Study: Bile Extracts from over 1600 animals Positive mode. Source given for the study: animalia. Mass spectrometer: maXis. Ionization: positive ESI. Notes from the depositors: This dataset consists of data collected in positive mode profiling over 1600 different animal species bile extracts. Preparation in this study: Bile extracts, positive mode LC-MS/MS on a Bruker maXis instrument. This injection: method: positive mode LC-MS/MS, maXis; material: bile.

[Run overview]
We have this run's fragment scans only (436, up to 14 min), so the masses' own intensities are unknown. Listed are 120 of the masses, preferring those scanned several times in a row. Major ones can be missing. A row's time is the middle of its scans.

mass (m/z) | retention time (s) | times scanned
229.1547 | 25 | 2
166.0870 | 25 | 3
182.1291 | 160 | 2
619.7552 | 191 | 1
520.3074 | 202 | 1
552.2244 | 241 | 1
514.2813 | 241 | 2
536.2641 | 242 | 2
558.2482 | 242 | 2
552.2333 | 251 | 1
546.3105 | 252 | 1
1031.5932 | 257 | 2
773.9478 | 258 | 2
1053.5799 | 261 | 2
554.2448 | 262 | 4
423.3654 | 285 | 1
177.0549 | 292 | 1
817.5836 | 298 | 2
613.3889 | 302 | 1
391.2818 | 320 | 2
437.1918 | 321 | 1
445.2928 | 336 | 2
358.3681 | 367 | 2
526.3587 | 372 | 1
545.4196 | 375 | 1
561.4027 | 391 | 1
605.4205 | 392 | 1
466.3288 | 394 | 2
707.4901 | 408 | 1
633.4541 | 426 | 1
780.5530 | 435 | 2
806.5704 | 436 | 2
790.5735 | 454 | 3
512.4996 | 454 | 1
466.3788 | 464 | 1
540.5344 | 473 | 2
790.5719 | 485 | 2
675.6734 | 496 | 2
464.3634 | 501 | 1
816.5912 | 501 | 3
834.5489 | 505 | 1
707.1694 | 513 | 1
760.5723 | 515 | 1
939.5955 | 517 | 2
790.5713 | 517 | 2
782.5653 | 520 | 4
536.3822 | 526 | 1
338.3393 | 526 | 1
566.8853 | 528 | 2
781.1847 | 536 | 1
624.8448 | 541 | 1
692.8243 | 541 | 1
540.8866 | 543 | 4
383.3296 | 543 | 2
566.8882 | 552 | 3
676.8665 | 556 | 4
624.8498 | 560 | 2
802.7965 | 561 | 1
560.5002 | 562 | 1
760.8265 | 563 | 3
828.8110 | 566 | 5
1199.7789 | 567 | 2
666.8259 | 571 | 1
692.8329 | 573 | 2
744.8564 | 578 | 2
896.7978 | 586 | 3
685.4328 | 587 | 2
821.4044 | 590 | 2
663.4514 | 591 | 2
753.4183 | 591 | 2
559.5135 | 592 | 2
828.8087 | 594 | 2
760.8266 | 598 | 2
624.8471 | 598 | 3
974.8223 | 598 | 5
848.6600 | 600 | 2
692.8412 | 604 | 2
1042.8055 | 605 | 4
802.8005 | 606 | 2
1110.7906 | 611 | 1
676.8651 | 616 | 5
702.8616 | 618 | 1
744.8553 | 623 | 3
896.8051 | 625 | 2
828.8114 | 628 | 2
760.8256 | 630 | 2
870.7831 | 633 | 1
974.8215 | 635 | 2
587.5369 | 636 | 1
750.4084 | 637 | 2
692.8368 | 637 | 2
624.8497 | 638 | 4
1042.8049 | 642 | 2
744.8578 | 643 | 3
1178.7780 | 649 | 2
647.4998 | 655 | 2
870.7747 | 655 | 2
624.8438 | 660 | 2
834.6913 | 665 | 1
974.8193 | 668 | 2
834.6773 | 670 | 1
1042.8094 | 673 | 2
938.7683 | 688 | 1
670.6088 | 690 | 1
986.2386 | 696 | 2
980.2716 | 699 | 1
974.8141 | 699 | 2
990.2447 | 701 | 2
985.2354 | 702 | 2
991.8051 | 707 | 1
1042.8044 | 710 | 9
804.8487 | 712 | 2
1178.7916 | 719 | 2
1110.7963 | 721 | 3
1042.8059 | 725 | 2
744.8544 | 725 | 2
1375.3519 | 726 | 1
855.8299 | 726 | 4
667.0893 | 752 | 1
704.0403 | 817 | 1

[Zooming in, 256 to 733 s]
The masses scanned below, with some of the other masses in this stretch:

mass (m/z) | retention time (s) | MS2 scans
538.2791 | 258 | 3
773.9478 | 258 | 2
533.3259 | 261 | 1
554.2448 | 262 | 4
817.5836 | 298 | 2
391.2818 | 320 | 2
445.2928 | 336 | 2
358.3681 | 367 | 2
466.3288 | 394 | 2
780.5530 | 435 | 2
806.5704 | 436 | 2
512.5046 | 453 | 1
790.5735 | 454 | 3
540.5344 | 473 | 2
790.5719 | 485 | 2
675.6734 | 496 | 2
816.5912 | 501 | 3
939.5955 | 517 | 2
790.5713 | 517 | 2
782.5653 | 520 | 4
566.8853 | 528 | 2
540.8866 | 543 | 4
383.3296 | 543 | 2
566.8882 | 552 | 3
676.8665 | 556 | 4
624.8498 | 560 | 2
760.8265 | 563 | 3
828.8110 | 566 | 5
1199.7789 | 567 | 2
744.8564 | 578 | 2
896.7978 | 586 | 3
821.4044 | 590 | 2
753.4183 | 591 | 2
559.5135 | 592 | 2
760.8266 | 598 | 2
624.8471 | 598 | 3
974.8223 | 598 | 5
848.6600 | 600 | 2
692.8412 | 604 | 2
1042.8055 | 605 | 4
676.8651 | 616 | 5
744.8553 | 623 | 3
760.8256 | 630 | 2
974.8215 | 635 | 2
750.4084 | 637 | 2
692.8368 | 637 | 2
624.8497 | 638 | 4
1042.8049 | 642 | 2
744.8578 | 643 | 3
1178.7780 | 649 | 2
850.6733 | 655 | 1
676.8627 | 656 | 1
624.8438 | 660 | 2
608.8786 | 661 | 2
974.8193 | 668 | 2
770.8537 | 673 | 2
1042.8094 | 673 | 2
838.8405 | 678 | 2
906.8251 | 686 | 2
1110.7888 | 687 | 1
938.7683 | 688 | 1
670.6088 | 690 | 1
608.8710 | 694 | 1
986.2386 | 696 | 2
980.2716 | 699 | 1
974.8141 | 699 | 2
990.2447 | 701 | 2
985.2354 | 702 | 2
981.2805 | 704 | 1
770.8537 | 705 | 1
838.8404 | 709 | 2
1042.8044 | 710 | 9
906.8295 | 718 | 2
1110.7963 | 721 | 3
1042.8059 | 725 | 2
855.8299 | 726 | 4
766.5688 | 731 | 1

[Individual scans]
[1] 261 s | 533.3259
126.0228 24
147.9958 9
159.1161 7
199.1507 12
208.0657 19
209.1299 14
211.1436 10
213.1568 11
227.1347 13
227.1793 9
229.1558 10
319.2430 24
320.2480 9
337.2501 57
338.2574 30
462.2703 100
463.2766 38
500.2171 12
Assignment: Taurocholic acid, CC(CCC(=O)NCCS(=O)(=O)O)C1CCC2C3C(O)CC4CC(O)CCC4(C)C3CC(O)C12C or a close isomer (C26H45NO7S, [M+NH4]+).
Possible structures for C26H45NO7S [M+NH4]+ (probability): Taurocholic acid, CC(CCC(=O)NCCS(=O)(=O)O)C1CCC2C3C(O)CC4CC(O)CCC4(C)C3CC(O)C12C: 0.48; CC(CCC(=O)NCCS(=O)(=O)O)C1CCC2C3(O)CCC4CC(O)CCC4(C)C3CC(O)C12C: 0.16; CC1CC(O)CC2CC(O)C3C(CC(O)C4(C)C(C(C)CCC(=O)NCCS(=O)(=O)O)CCC34)C12: 0.05; CC(CCC(=O)NCCS(=O)(=O)O)C1CCC2C3CC(O)C4CC(O)CCC4(C)C3CC(O)C12C: 0.04; something else: 0.27
Peak formulas, by exact mass: 126.0228 C2H8NO3S+; 159.1161 C12H15+; 199.1507 C12H23S+; 211.1436 C11H19N2O2+; 227.1793 C17H23+; 229.1558 C11H21N2O3+; 462.2703 C26H40NO4S+

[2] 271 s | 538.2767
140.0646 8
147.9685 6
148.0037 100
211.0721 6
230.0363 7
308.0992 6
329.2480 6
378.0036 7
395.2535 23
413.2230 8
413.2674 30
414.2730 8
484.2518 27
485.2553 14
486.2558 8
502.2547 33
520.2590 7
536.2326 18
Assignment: Elutes with scan 1, and the two masses fit one molecule, C26H45NO7S, as [M+NH4]+ there and [M+Na]+ here. [M+Na]+ of C26H45NO7S. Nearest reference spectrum Taurocholic acid, CC(CCC(=O)NCCS(=O)(=O)O)C1CCC2C3C(O)CC4CC(O)CCC4(C)C3CC(O)C12C; the fit is partial, so an isomer is as likely.

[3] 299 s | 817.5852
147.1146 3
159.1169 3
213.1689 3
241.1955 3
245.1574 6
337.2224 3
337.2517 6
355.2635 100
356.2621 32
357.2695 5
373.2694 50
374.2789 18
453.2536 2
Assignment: Composition C48H81O10+; not identified further.
Peak formulas, by exact mass: 337.2517 C24H33O+; 355.2635 C24H35O2+; 373.2694 C24H37O3+

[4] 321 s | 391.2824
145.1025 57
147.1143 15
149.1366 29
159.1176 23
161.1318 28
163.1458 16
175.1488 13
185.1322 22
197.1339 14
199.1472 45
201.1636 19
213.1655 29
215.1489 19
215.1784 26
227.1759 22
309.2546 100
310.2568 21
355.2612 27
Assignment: Formula C24H38O4, ion [M+H]+. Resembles 12-Ketolithocholic acid (CC(CCC(=O)O)C1CCC2C3CCC4CC(O)CCC4(C)C3CC(=O)C12C) but not peak for peak; possibly an isomer.
Peak formulas, by exact mass: 145.1025 C11H13+; 159.1176 C12H15+; 161.1318 C12H17+; 175.1488 C13H19+; 185.1322 C14H17+; 197.1339 C15H17+; 199.1472 C15H19+; 201.1636 C15H21+; 213.1655 C16H21+; 215.1784 C16H23+; 309.2546 C23H33+; 355.2612 C24H35O2+

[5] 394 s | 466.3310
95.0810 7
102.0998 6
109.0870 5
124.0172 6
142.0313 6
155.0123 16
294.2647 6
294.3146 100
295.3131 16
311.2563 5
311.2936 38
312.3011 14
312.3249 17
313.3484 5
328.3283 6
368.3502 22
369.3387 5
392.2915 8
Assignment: Composition C23H49NO6P+; not identified further.
Peak formulas, by exact mass: 294.3146 C20H40N+; 311.2563 C19H35O3+; 311.2936 C20H39O2+; 312.3249 C20H42NO+; 313.3484 C21H45O+; 368.3502 C23H46NO2+; 369.3387 C23H45O3+; 392.2915 C20H43NO4P+

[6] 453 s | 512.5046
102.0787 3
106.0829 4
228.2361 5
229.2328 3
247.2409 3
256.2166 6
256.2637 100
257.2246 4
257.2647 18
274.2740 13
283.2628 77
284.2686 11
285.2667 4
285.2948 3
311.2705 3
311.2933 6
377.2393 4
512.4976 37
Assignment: Composition C32H66NO3+; not identified further.
Peak formulas, by exact mass: 256.2637 C16H34NO+; 257.2246 C19H29+; 274.2740 C16H36NO2+; 283.2628 C18H35O2+; 311.2933 C20H39O2+; 512.4976 precursor

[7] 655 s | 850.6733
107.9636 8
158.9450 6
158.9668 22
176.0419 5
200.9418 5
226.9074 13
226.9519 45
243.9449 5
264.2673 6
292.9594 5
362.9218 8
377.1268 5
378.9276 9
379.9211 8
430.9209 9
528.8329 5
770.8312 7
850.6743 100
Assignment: Best ion formula, uncertain: C48H93NNaO9+. Another ion of the same compound would help confirm this.

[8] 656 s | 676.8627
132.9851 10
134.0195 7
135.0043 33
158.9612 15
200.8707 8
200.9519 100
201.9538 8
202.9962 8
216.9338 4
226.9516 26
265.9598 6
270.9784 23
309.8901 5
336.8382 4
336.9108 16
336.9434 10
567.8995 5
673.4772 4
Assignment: Reads as inorganic or metal-containing ion.

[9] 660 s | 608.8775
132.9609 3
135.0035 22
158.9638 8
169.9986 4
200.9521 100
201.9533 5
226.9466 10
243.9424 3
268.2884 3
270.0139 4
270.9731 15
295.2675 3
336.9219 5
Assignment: Reads as inorganic or metal-containing ion.

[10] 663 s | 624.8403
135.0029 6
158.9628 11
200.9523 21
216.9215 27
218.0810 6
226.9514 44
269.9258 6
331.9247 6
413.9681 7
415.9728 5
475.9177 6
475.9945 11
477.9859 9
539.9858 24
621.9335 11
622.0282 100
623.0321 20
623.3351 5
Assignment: Reads as inorganic or metal-containing ion. A better scan would help confirm this.

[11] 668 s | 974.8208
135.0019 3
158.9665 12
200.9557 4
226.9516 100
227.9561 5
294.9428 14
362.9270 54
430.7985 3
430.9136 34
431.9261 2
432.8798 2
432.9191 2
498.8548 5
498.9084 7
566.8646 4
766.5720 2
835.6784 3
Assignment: Best ion formula, uncertain: C63H108NO6+. A better scan would help confirm this. Much of the strong signal is not assigned to this ion.

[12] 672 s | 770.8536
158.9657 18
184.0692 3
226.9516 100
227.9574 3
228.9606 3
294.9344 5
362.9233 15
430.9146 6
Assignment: Reads as salt cluster ion.

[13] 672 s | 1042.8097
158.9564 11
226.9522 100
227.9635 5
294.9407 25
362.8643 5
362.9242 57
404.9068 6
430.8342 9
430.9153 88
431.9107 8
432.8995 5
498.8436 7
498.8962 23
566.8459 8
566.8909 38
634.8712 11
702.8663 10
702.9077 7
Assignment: Likely salt cluster ion: C15H13O28F3Na15+.

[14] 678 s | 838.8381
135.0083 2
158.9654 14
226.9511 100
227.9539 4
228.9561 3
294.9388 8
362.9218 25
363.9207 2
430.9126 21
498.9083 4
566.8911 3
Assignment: Reads as salt cluster ion.

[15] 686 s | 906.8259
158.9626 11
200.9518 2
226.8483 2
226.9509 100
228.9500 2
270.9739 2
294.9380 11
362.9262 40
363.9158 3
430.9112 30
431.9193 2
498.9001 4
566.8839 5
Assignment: Reads as salt cluster ion.

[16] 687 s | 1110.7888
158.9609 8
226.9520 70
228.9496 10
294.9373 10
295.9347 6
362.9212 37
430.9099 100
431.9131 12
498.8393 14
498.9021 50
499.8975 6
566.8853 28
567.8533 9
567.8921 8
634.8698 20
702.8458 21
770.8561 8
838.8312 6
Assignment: Reads as salt cluster ion.

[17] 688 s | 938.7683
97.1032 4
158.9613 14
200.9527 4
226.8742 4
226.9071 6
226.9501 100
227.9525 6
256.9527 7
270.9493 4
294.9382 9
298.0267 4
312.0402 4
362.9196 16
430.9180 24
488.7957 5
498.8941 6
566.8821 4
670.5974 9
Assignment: Likely salt cluster ion: C10H17O27P2Na10K2+. A better scan would help confirm this.

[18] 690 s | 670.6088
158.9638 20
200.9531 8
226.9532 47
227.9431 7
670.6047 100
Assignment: Reads as inorganic or metal-containing ion. A better scan would help confirm this.

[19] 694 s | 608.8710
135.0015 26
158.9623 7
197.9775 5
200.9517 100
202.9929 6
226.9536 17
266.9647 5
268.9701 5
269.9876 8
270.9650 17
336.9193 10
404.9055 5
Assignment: Reads as inorganic or metal-containing ion.

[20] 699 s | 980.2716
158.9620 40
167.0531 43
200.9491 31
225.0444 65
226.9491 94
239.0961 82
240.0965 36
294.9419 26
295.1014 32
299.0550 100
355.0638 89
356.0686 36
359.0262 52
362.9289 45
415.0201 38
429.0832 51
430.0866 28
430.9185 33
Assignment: Reads as siloxane background ion. A better scan would help confirm this.

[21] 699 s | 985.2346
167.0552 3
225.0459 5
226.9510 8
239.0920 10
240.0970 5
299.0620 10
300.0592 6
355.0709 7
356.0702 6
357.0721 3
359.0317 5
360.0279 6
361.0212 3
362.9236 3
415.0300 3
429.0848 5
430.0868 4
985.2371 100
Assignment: Reads as siloxane background ion.

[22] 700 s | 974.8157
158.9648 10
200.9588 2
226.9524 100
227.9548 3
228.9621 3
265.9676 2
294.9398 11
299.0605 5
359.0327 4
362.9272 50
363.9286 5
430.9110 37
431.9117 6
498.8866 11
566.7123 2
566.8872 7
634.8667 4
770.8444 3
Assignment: Reads as salt cluster ion.

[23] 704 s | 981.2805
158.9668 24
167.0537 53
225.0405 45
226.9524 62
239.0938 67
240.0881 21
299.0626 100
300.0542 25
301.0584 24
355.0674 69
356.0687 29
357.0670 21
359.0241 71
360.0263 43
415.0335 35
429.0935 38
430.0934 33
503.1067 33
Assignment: Reads as siloxane background ion.

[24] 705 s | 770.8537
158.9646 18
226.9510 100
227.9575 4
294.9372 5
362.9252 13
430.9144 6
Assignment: Reads as salt cluster ion. A better scan would help confirm this.

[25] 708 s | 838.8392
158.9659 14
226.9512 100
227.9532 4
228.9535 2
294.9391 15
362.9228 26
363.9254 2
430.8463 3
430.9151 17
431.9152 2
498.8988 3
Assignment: Reads as salt cluster ion.

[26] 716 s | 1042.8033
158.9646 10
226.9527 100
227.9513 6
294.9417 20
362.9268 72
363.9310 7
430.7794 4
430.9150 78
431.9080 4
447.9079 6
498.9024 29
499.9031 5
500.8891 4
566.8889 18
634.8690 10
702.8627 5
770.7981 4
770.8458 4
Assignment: Reads as salt cluster ion.

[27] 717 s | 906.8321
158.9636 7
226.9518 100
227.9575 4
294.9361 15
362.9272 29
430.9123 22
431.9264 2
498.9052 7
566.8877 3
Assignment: Reads as salt cluster ion. A better scan would help confirm this.

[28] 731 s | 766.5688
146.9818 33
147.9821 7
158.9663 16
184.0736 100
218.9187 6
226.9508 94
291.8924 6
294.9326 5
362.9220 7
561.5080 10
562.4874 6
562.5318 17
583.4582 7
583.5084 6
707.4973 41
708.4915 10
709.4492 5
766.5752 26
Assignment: Best ion formula, uncertain: C44H81NO7P+.
Peak formulas, by exact mass: 583.5084 C39H67O3+; 707.4973 C41H72O7P+; 708.4915 C40H71NO7P+; 766.5752 precursor

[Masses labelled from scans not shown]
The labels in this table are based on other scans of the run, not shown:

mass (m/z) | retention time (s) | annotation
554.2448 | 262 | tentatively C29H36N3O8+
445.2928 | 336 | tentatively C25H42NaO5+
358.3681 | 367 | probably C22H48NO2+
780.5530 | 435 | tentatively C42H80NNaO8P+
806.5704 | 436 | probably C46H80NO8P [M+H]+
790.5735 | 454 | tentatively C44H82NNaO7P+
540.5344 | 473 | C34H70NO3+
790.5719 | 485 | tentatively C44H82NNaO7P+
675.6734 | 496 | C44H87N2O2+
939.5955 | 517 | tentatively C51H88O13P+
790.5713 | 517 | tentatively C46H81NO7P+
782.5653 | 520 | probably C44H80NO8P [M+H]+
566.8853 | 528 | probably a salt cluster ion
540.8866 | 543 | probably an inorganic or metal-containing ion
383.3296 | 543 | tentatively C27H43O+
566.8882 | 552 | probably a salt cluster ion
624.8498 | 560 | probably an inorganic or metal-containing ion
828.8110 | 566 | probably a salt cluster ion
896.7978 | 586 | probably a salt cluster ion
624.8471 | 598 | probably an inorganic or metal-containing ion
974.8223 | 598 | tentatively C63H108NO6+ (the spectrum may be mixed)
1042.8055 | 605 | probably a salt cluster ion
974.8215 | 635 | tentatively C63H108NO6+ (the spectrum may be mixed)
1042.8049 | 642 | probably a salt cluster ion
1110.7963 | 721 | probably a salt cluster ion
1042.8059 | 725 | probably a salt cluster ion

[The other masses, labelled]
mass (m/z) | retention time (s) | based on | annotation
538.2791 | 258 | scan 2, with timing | probably [M+Na]+ of the molecule that gives 533.3259 (Taurocholic acid or an isomer)
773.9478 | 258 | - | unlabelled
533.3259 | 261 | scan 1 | Taurocholic acid or an isomer, C26H45NO7S [M+NH4]+
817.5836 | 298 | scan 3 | C48H81O10+
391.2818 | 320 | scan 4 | tentatively 12-Ketolithocholic acid or an isomer, C24H38O4 [M+H]+
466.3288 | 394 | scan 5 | C23H49NO6P+
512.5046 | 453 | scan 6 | C32H66NO3+
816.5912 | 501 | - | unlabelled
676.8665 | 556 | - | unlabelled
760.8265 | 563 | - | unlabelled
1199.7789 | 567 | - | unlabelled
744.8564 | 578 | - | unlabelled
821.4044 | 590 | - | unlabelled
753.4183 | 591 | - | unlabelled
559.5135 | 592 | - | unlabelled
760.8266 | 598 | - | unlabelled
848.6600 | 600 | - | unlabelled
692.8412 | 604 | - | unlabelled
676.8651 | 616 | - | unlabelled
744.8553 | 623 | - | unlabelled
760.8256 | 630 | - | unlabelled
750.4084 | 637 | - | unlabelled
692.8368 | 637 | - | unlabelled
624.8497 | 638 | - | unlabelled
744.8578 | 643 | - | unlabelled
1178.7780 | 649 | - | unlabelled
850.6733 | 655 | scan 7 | tentatively C48H93NNaO9+
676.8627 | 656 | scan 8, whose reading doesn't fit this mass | unlabelled
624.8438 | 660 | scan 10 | probably an inorganic or metal-containing ion
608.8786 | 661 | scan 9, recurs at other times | probably an inorganic or metal-containing ion (perhaps background, or a peak's tail)
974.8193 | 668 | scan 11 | tentatively C63H108NO6+ (the spectrum may be mixed)
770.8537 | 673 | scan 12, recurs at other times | probably a salt cluster ion (perhaps background, or a peak's tail)
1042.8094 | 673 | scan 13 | probably a salt cluster ion
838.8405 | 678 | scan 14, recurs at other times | probably a salt cluster ion (perhaps background, or a peak's tail)
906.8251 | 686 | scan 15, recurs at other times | probably a salt cluster ion (perhaps background, or a peak's tail)
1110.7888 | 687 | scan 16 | probably a salt cluster ion
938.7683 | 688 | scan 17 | probably a salt cluster ion
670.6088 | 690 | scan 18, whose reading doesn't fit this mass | unlabelled
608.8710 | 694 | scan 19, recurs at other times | probably an inorganic or metal-containing ion (perhaps background, or a peak's tail)
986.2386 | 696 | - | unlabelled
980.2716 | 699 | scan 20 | probably a siloxane background ion
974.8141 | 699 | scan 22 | probably a salt cluster ion
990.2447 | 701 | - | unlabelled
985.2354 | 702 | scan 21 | probably a siloxane background ion
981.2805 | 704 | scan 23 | probably a siloxane background ion
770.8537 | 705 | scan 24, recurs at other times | probably a salt cluster ion (perhaps background, or a peak's tail)
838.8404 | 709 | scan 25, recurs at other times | probably a salt cluster ion (perhaps background, or a peak's tail)
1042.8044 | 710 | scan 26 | probably a salt cluster ion
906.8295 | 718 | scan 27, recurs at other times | probably a salt cluster ion (perhaps background, or a peak's tail)
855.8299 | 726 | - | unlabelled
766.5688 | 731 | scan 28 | tentatively C44H81NO7P+

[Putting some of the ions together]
- At 261 s, 2 masses probably come from one molecule, Taurocholic acid or an isomer (C26H45NO7S): 533.3259 [M+NH4]+ and 538.2791 [M+Na]+.